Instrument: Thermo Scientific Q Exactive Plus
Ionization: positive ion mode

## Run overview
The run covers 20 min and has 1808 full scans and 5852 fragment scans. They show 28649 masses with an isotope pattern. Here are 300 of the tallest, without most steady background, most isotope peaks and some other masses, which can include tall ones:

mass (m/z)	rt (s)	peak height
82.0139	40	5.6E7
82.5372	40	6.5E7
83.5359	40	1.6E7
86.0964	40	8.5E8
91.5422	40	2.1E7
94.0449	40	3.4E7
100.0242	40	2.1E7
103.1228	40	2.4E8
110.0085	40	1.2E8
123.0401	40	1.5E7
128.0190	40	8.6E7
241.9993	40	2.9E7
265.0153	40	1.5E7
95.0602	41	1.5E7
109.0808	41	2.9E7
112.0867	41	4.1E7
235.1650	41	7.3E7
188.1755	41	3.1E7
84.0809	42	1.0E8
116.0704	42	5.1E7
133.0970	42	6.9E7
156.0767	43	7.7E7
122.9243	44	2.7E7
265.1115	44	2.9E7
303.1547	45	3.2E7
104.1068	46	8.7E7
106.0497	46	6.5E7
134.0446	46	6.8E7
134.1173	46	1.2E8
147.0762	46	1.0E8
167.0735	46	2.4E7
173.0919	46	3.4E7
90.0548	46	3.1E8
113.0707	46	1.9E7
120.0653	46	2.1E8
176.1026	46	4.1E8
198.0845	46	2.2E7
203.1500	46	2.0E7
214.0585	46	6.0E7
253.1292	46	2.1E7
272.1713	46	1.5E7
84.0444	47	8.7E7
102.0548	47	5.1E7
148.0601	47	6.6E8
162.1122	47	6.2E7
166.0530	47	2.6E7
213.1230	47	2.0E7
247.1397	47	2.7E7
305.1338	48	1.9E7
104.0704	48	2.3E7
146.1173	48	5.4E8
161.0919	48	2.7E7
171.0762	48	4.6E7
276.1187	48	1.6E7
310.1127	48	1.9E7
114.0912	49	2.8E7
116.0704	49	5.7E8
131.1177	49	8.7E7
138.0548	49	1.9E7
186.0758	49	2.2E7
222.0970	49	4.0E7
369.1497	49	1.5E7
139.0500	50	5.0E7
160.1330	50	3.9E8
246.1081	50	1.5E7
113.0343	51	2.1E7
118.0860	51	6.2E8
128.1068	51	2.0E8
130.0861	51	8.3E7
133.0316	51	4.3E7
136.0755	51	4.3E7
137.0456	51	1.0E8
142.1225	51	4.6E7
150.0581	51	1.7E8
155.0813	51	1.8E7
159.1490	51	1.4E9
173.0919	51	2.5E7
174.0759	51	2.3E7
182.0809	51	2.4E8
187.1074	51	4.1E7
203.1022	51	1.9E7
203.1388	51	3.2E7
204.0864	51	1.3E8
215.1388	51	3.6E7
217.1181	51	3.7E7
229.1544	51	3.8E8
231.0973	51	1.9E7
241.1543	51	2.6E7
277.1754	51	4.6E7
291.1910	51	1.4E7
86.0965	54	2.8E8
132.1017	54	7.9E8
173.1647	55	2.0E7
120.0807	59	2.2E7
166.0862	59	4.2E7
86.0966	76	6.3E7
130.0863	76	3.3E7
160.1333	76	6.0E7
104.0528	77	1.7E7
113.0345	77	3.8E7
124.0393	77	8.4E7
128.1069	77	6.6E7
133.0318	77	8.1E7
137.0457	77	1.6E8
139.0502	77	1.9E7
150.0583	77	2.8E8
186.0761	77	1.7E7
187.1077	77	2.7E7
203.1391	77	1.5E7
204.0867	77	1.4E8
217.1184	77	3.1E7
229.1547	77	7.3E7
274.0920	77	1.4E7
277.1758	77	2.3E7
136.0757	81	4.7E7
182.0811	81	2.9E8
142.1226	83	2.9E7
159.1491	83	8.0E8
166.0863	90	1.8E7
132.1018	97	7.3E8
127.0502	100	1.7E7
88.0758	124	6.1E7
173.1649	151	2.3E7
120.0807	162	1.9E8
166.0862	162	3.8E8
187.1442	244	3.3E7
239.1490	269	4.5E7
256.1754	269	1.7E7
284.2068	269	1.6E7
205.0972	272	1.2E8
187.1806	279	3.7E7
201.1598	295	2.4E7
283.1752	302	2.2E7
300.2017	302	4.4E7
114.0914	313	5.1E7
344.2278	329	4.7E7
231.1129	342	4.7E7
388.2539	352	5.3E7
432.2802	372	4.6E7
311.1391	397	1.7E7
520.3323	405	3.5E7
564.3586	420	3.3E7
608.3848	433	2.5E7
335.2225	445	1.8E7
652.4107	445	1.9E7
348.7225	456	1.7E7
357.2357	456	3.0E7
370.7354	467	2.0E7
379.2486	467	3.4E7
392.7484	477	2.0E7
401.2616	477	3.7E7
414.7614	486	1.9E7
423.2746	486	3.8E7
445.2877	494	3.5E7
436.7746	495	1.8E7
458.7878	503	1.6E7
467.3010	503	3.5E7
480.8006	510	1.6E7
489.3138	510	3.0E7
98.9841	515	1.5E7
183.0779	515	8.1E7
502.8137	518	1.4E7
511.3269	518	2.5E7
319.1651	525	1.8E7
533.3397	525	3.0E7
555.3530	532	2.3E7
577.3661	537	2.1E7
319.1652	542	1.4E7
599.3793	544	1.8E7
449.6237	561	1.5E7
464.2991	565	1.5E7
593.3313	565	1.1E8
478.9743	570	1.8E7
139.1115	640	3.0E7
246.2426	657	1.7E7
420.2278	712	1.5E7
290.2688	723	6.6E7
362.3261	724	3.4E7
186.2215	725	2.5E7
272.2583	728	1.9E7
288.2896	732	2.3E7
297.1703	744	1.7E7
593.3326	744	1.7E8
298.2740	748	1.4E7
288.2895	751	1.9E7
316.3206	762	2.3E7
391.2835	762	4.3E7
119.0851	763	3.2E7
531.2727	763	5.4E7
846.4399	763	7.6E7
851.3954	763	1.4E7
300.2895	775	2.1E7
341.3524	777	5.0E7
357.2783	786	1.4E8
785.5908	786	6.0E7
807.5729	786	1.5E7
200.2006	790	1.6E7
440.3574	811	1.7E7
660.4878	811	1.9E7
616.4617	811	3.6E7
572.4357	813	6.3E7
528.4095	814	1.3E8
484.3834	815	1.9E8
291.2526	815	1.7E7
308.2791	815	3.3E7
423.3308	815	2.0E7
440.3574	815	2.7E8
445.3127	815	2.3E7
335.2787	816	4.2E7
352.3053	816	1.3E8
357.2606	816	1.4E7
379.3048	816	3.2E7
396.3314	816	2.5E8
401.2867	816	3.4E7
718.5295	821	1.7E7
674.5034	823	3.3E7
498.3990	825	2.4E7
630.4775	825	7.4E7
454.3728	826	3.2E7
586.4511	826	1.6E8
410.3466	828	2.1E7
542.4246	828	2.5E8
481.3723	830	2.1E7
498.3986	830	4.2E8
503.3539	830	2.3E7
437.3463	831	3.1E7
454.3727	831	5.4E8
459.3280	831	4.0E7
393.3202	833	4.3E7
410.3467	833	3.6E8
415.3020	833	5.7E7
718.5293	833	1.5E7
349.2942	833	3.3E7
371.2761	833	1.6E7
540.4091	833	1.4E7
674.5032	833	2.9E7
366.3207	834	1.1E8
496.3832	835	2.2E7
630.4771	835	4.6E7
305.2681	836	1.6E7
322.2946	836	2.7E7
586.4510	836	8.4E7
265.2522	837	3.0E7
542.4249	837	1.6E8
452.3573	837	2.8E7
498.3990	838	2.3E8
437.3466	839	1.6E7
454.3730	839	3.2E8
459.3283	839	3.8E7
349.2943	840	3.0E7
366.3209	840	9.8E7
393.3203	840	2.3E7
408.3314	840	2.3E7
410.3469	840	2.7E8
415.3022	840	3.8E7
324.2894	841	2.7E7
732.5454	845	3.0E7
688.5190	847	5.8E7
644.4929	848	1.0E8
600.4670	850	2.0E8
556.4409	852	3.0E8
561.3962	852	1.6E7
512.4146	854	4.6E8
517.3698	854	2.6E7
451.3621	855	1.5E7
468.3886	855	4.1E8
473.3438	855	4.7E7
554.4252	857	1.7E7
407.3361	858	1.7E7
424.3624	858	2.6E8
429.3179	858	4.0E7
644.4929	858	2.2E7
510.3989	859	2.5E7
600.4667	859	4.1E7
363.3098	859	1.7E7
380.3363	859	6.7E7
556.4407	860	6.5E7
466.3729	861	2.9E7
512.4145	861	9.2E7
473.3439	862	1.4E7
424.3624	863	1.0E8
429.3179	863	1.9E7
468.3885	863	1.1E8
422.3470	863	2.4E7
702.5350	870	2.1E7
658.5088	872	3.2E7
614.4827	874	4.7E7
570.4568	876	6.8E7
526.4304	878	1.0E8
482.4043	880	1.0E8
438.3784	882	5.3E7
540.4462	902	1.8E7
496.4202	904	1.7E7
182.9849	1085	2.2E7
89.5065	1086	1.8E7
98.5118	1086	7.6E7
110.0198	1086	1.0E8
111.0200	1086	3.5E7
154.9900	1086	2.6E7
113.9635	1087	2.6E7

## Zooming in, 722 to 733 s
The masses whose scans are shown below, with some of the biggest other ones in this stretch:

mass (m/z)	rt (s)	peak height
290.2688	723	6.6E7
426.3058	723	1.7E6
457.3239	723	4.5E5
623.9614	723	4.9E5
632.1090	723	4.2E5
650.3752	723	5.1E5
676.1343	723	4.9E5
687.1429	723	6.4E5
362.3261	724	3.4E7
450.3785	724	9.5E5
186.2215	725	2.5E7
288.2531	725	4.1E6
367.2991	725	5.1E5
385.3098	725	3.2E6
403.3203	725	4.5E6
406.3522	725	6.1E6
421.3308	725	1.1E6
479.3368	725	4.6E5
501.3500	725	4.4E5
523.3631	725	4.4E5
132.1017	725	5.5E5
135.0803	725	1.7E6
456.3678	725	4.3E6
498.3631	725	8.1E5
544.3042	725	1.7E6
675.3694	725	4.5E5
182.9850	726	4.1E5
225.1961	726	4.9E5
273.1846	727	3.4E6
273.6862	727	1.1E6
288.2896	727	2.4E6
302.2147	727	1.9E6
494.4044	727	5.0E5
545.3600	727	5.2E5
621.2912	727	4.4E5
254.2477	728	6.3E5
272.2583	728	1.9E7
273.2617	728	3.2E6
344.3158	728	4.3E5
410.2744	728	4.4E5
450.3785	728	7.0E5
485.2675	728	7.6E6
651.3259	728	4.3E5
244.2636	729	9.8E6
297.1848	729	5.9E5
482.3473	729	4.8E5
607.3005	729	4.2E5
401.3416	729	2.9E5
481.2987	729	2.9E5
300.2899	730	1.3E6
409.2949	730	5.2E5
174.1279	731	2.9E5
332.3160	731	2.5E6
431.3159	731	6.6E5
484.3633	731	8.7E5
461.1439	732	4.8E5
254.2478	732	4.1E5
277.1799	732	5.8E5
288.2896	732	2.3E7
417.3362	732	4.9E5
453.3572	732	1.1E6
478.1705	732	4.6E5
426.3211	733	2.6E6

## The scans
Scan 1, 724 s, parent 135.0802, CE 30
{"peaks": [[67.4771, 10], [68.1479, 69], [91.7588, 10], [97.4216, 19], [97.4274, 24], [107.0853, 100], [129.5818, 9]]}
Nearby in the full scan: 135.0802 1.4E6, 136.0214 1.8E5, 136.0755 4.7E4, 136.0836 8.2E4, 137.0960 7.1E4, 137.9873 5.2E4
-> The ion is C9H11O+. A better scan would help confirm this. Some main peaks are unassigned, so the spectrum may be mixed.

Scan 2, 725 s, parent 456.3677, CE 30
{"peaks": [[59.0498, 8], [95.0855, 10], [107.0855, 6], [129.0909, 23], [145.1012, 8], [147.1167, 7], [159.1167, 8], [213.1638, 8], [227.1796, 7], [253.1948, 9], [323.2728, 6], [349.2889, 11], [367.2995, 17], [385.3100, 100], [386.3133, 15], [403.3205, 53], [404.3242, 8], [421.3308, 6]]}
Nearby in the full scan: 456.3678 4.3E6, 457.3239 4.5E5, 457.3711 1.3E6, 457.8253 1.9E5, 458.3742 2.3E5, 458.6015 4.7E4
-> Peaks explained: 403.3205 C26H43O3+, 385.3100 C26H41O2+. Tentatively CC(O)C(O)CCC(C)C1CCC2C3C(O)CC4CC(O)CCC4(C)C3CC(O)C12C or a related isomer (C26H46O5, [M+NH4]+). Confidence 0.52. Likely class: Steroids and steroid derivatives.
Candidates for C26H46O5 [M+NH4]+, with the chance of each:
  CC(O)C(O)CCC(C)C1CCC2C3C(O)CC4CC(O)CCC4(C)C3CC(O)C12C 22%
  CC(CCC(O)CCO)C1CCC2C3C(O)CC4CC(O)CCC4(C)C3CC(O)C12C 13%
  other 65%

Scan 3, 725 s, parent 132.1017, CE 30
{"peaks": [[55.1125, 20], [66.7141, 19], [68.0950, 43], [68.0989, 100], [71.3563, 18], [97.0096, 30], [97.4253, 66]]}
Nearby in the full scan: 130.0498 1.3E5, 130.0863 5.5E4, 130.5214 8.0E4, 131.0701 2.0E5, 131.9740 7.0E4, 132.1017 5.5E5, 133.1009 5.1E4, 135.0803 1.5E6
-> The ion is C6H14NO2+. Some main peaks are unassigned, so the spectrum may be mixed.

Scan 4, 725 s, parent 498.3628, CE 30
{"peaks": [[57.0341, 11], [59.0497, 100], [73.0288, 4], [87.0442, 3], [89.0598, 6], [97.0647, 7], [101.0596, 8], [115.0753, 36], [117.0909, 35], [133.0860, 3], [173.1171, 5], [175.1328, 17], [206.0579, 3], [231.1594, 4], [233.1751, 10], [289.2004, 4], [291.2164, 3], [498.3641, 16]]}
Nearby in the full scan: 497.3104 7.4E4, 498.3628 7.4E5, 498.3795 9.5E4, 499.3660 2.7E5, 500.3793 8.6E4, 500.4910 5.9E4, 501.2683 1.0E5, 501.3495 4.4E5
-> Ion C24H52NO9+, likely [M+NH4]+ of C24H48O9; structure open. Confidence 0.86.

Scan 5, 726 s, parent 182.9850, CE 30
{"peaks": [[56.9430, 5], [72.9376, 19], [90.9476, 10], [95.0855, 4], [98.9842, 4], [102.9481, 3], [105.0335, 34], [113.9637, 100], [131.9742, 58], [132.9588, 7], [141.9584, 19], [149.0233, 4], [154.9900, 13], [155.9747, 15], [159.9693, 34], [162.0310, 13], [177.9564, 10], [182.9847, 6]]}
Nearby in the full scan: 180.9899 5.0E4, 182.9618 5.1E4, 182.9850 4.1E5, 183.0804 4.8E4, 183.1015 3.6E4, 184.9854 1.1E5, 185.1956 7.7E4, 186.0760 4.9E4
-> Likely inorganic or metal-containing ion. Confidence 0.80.

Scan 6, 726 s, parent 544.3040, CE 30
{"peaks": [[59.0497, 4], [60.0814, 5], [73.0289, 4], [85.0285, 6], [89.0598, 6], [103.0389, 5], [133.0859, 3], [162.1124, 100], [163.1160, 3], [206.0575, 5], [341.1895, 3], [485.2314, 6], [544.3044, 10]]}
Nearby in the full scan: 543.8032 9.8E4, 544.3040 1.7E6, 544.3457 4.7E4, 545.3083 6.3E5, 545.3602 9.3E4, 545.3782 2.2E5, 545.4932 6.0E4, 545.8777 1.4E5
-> Formula candidates: C34H42NO5+ 0.13. Low-mass fragments fit 162.1124 C7H16NO3+, 103.0389 C4H7O3+, 89.0598 C4H9O2+, 85.0285 C4H5O2+.

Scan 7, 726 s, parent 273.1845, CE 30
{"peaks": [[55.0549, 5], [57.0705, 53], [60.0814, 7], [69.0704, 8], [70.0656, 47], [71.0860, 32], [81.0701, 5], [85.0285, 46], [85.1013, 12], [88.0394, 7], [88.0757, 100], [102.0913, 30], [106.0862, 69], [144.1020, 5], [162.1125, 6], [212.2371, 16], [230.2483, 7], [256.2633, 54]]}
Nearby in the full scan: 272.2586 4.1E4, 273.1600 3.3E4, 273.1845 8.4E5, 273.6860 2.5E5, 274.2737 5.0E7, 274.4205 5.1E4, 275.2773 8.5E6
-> Low-mass fragments fit 85.1013 C6H13+, 85.0285 C4H5O2+, 71.0860 C5H11+, 70.0656 C4H8N+, 57.0705 C4H9+. Possible markers: 85.0285 (the acylcarnitine marker), 70.0656 (proline immonium).

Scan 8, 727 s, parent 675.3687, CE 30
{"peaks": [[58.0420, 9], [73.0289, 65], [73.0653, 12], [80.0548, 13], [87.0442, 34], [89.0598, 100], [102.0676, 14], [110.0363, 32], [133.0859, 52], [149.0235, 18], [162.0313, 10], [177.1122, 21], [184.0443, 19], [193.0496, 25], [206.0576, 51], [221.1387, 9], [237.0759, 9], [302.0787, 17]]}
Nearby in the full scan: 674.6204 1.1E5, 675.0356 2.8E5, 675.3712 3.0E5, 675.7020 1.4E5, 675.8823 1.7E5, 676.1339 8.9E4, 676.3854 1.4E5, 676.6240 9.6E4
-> Low-mass fragments fit 133.0859 C6H13O3+, 89.0598 C4H9O2+, 87.0442 C4H7O2+, 73.0653 C4H9O+, 73.0289 C3H5O2+. Possible markers: 133.0859 (polyethylene glycol unit), 89.0598 (polyethylene glycol unit). The spectrum may be mixed.

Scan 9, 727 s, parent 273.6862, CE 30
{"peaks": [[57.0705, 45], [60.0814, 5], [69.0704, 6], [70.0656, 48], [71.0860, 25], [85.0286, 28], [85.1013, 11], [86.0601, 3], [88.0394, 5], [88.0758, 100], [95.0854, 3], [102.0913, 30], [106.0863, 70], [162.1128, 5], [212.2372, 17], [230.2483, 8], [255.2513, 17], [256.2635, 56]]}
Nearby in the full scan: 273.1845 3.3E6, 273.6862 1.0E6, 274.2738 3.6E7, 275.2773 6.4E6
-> Low-mass fragments fit 71.0860 C5H11+, 70.0656 C4H8N+, 69.0704 C5H9+, 57.0705 C4H9+. Possible markers: 70.0656 (proline immonium). The spectrum may be mixed.

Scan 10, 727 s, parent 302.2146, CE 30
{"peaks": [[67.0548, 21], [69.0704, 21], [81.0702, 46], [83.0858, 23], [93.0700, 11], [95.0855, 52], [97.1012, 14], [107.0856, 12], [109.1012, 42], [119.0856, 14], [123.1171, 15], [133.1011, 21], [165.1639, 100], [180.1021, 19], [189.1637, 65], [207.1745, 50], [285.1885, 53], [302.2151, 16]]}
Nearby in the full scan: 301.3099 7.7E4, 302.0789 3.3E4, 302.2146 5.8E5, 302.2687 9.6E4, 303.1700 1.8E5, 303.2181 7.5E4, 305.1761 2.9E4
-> The ion is C16H32NO2S+. Confidence 0.97.

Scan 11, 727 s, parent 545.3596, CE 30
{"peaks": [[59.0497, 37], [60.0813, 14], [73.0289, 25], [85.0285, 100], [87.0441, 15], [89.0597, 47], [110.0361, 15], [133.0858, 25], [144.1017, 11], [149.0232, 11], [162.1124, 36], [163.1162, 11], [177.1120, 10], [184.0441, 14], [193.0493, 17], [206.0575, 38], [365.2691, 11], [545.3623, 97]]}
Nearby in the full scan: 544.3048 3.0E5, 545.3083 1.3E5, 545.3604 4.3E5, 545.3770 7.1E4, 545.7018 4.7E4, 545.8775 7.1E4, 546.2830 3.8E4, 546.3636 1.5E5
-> Low-mass fragments fit 162.1124 C7H16NO3+, 133.0858 C6H13O3+, 89.0597 C4H9O2+, 85.0285 C4H5O2+, 59.0497 C3H7O+. Possible markers: 133.0858 (polyethylene glycol unit), 89.0597 (polyethylene glycol unit), 85.0285 (the acylcarnitine marker). The spectrum may be mixed.

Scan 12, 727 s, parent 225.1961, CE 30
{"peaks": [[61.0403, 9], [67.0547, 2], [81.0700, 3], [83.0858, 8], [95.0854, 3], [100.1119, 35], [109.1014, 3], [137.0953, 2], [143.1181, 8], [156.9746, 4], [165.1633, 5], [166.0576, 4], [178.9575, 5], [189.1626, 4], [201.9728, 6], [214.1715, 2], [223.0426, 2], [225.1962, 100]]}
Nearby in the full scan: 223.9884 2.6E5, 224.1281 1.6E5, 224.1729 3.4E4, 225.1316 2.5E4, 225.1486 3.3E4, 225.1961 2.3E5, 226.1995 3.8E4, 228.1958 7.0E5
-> Likely Dicyclohexylurea, O=C(NC1CCCCC1)NC1CCCCC1 (C13H24N2O, [M+H]+). Confidence 0.74.
Candidates for C13H24N2O [M+H]+, with the chance of each:
  Dicyclohexylurea, O=C(NC1CCCCC1)NC1CCCCC1 74%
  other 26%

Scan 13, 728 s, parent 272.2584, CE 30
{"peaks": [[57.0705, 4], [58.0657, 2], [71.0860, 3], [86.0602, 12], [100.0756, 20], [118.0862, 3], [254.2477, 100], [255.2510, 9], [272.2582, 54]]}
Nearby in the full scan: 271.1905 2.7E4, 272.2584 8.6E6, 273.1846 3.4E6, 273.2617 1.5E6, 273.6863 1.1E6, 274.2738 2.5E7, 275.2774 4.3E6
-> Ion C16H34NO2+, likely [M+H]+ of C16H33NO2; structure open. Confidence 0.81.
Candidates for C16H33NO2 [M+H]+, with the chance of each:
  CCCCCCCCCCCCN1CCOC(O)C1 (in silico) 11%
  other 89%

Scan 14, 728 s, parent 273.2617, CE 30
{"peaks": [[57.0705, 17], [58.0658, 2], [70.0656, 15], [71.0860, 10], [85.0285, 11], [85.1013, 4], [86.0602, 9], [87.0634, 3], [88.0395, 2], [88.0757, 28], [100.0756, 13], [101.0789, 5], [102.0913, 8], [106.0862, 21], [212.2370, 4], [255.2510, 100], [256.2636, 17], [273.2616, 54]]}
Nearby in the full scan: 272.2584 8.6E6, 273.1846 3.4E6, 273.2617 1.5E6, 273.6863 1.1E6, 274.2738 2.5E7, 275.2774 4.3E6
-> The ion is C16H34NO2+. What was isolated is the M+1 isotope of that ion. The spectrum may be mixed.

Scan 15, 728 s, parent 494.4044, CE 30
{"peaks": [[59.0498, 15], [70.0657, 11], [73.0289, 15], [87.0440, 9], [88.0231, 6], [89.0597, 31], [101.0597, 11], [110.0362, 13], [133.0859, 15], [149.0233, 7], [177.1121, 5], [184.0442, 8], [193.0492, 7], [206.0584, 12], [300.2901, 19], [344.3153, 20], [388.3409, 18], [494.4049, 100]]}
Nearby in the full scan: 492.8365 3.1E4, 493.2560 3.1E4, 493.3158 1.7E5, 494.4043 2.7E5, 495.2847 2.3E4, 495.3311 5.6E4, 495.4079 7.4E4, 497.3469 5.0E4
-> Ion C26H56NO7+, likely [M+H]+ of C26H55NO7; structure open. A better scan would help confirm this. Confidence 0.90.
Candidates for C26H55NO7 [M+H]+, with the chance of each:
  CCCCCCCCCCCCN(CCOCCOCCO)CCOCCOCCOCCO (in silico) 18%
  other 82%

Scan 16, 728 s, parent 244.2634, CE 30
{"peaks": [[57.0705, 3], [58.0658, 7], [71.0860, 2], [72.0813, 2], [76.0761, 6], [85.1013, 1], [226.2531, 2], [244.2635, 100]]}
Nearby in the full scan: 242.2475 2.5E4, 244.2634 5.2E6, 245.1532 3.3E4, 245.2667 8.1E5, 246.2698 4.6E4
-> Fragments: 226.2531 C15H32N+, 76.0761 C3H10NO+, 72.0813 C4H10N+, 71.0860 C5H11+, 58.0658 C3H8N+, 57.0705 C4H9+. Ion C15H34NO+, likely [M+H]+ of C15H33NO; structure open. Confidence 0.94. Likely class: Organonitrogen compounds.
Candidates for C15H33NO [M+H]+, with the chance of each:
  2-[dodecyl(methyl)amino]ethanol, CCCCCCCCCCCCN(C)CCO 17%
  other 83%

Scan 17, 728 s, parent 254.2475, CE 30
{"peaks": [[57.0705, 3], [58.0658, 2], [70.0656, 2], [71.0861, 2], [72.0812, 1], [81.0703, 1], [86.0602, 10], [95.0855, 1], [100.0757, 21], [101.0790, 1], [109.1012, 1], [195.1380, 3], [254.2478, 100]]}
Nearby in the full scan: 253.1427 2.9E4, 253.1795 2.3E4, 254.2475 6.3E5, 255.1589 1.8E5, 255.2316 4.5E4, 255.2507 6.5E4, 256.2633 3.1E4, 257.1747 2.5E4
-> Elutes with scan 13, and together they fit one molecule, C16H33NO2, as [M+H]+ there and [M+H-H2O]+ here. The ion is then C16H32NO+.

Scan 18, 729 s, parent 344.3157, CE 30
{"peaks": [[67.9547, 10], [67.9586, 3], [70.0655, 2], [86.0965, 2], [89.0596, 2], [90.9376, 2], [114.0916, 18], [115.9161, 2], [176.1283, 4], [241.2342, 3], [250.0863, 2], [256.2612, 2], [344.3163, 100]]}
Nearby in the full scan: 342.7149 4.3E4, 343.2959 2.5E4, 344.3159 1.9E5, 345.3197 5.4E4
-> Elutes with scan 15, which has this ion among its fragments, so it may be a piece formed before the scan. From this scan alone: Fragments: 176.1283 C8H18NO3+, 114.0916 C6H12NO+, 86.0965 C5H12N+, 70.0655 C4H8N+. Best ion formula, uncertain: C20H42NO3+. Confidence 0.86.
Candidates for C20H41NO3 [M+H]+, with the chance of each:
  CCCC(C)(C)C(C)(C)OCCC(C)(C)OC(=O)C(C)(C)CCN 10%
  CCCC(C)(C)C(C)(C)OCCC(C)(C)OC(=O)CC(C)(C)CN 4%
  other 86%

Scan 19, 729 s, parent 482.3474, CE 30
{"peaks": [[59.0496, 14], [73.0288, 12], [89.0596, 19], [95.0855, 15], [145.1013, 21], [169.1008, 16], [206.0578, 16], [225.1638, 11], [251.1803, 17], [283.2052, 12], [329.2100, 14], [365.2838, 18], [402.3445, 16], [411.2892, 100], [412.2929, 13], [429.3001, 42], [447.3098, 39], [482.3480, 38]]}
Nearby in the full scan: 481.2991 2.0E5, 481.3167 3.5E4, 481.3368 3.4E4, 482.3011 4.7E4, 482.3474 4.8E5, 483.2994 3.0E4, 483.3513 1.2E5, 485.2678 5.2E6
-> Ion C27H48NO6+, likely [M+NH4]+ of C27H44O6; structure open. Confidence 0.96. Likely class: Steroids and steroid derivatives.

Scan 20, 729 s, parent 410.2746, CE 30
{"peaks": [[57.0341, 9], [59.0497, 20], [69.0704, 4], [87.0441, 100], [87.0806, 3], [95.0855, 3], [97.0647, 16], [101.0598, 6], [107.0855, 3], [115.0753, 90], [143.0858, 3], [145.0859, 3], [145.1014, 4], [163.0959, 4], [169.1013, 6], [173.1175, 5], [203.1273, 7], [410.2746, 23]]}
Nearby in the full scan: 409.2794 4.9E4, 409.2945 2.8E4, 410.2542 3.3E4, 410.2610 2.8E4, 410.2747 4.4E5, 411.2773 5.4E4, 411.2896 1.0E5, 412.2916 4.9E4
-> Fragment formulas: 115.0753 C6H11O2+, 87.0441 C4H7O2+. Best ion formula, uncertain: C19H40NO8+. Confidence 0.70.

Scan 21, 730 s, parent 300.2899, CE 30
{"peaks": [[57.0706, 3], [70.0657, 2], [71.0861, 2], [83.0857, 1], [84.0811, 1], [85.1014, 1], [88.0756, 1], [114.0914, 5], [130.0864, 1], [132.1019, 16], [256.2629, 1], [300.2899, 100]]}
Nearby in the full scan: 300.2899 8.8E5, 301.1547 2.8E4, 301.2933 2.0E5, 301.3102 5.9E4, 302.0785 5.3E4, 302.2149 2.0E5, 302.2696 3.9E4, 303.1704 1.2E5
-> The ion is C18H38NO2+. Confidence 1.00.

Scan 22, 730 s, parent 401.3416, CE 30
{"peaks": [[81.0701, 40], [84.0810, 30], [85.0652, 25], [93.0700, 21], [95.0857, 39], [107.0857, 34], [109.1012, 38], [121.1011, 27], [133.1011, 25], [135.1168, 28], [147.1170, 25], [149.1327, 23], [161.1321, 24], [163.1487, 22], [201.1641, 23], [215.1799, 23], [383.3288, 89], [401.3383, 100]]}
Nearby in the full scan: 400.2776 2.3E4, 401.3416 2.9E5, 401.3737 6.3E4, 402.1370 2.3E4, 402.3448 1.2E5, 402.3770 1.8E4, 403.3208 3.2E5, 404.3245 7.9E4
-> Low-mass fragments fit 109.1012 C8H13+, 107.0857 C8H11+, 95.0857 C7H11+, 84.0810 C5H10N+, 81.0701 C6H9+. Possible markers: 84.0810 (lysine or pipecolate immonium).

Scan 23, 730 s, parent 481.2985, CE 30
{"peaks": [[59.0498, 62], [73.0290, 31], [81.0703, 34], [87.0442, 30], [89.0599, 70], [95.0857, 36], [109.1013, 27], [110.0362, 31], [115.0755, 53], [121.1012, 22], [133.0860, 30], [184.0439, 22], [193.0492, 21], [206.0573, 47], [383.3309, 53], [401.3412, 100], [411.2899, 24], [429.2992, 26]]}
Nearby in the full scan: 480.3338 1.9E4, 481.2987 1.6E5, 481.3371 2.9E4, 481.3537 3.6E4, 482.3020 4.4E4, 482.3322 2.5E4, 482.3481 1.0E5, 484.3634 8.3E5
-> Losses from the precursor: SO3 to 401.3412. Low-mass fragments fit 115.0755 C6H11O2+, 95.0857 C7H11+, 89.0599 C4H9O2+, 81.0703 C6H9+, 59.0498 C3H7O+. Possible markers: 89.0599 (polyethylene glycol unit).

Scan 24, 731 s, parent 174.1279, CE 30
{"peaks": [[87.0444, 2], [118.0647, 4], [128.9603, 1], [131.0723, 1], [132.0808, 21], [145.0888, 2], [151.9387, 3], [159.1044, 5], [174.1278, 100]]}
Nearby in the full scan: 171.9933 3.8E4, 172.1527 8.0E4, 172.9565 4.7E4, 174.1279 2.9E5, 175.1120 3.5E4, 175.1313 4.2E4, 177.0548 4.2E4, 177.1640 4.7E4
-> Peaks explained: 132.0808 C9H10N+, 118.0647 C8H8N+. [M+H]+ of C12H15N; probably 2,2,4-Trimethyl-1,2-dihydroquinoline, CC1=CC(C)(C)Nc2ccccc21 or a near isomer. Confidence 0.86. Likely class: Quinolines and derivatives.
Candidates for C12H15N [M+H]+, with the chance of each:
  2,2,4-Trimethyl-1,2-dihydroquinoline, CC1=CC(C)(C)Nc2ccccc21 45%
  other 55%

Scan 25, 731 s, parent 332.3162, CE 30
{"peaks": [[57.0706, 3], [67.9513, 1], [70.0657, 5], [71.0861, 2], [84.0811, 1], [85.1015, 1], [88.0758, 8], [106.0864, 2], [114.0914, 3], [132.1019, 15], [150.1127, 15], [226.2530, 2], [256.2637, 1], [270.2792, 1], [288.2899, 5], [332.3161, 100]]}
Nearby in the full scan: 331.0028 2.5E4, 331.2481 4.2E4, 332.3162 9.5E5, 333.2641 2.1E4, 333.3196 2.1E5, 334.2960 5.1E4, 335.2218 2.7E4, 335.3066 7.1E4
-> Assigned product ions: 150.1127 C6H16NO3+, 132.1019 C6H14NO2+, 88.0758 C4H10NO+, 70.0657 C4H8N+. The ion is C19H42NO3+. Confidence 0.99.

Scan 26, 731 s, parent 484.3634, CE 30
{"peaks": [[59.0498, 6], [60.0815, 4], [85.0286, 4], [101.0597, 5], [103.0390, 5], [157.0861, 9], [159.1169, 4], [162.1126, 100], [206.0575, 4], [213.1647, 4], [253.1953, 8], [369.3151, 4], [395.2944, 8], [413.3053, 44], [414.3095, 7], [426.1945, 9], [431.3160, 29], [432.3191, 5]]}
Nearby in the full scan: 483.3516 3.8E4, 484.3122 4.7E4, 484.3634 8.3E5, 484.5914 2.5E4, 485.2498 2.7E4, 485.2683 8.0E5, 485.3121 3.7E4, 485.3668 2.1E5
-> Best ion formula, uncertain: C27H50NO6+. Confidence 0.83.

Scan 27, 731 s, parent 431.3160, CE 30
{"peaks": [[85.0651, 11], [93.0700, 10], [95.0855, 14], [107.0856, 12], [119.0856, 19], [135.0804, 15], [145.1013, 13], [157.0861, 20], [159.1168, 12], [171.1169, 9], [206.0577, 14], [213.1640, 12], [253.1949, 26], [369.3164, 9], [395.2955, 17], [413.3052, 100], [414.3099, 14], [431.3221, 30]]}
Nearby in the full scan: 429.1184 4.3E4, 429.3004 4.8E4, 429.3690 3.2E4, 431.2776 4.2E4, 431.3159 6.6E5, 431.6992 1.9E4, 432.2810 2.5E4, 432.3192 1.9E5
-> Appears at about the same time as scan 26, whose fragments include this mass, so it may be a piece formed before the scan. Without that clue: Assigned ions: 413.3052 C27H41O3+, 395.2955 C27H39O2+, 253.1949 C19H25+, 157.0861 C8H13O3+, 135.0804 C9H11O+, 119.0856 C9H11+. The ion is C27H43O4+. Confidence 1.00.

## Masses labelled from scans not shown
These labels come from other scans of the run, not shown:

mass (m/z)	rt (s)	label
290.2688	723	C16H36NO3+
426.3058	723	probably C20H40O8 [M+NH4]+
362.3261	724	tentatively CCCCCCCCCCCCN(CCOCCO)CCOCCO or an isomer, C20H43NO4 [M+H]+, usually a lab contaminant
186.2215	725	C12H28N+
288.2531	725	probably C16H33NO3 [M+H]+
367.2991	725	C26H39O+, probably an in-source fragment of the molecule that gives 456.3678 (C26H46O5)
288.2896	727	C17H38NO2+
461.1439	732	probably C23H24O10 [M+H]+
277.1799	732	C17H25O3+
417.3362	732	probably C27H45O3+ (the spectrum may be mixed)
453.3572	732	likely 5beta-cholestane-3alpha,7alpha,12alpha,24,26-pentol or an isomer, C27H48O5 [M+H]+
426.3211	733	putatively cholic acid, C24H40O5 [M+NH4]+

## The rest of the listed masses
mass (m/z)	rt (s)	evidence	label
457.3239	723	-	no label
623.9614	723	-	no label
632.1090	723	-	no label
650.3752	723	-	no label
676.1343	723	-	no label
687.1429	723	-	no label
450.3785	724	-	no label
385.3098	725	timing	probably an in-source fragment of the molecule that gives 456.3678 (C26H46O5)
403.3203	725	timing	probably [M+H-2H2O]+ of the molecule that gives 456.3678 (C26H46O5)
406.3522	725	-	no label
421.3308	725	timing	probably [M+H-H2O]+ of the molecule that gives 456.3678 (C26H46O5)
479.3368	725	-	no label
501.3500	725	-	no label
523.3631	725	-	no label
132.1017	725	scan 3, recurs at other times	probably C6H14NO2+ (the spectrum may be mixed) (perhaps background, or a peak's tail)
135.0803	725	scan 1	probably C9H11O+ (the spectrum may be mixed)
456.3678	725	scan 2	tentatively CC(O)C(O)CCC(C)C1CCC2C3C(O)CC4CC(O)CCC4(C)C3CC(O)C12C or an isomer, C26H46O5 [M+NH4]+
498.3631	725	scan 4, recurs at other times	probably C24H48O9 [M+NH4]+ (perhaps background, or a peak's tail)
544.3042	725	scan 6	no label
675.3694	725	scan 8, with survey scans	probably an isotope peak of 675.0355
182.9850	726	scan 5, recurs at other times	probably an inorganic or metal-containing ion (perhaps background, or a peak's tail)
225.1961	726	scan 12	likely Dicyclohexylurea, C13H24N2O [M+H]+, usually a lab contaminant
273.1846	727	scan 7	no label
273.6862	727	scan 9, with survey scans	probably an isotope peak of 273.1846
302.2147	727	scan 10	C16H32NO2S+
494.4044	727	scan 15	probably C26H55NO7 [M+H]+
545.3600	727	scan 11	no label
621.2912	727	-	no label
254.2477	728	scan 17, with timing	probably [M+H-H2O]+ of the molecule that gives 272.2583 (C16H33NO2)
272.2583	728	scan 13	probably C16H33NO2 [M+H]+
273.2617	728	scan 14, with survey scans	probably an isotope peak of 272.2583
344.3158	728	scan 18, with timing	C20H42NO3+, probably an in-source fragment of the molecule that gives 494.4044 (C26H55NO7)
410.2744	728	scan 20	tentatively C19H40NO8+
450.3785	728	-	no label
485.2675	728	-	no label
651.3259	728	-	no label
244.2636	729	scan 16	probably C15H33NO [M+H]+
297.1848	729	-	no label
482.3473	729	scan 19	probably C27H44O6 [M+NH4]+
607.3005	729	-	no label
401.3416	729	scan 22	no label
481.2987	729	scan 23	no label
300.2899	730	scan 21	C18H38NO2+
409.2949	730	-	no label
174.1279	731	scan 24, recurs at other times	likely 2,2,4-Trimethyl-1,2-dihydroquinoline or an isomer, C12H15N [M+H]+, usually a lab contaminant (perhaps background, or a peak's tail)
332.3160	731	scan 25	C19H42NO3+
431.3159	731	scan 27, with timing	C27H43O4+, probably an in-source fragment of the molecule that gives 484.3633 (tentatively C27H50NO6+)
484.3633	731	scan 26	tentatively C27H50NO6+
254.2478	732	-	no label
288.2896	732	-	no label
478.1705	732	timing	probably [M+NH4]+ of the molecule that gives 461.1439 (C23H24O10)

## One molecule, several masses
- At 725 s, 5 masses probably come from one molecule, tentatively CC(O)C(O)CCC(C)C1CCC2C3C(O)CC4CC(O)CCC4(C)C3CC(O)C12C or an isomer (C26H46O5): 456.3678 [M+NH4]+, 421.3308 [M+H-H2O]+, 403.3203 [M+H-2H2O]+, 367.2991 fragment and 385.3098 fragment.
- At 727 s, 2 masses probably come from one molecule, C26H55NO7: 494.4044 [M+H]+ and 344.3158 fragment.
- At 728 s, 2 masses probably come from one molecule, C16H33NO2: 272.2583 [M+H]+ and 254.2477 [M+H-H2O]+.
- At 732 s, 2 masses probably come from one molecule, C23H24O10: 461.1439 [M+H]+ and 478.1705 [M+NH4]+.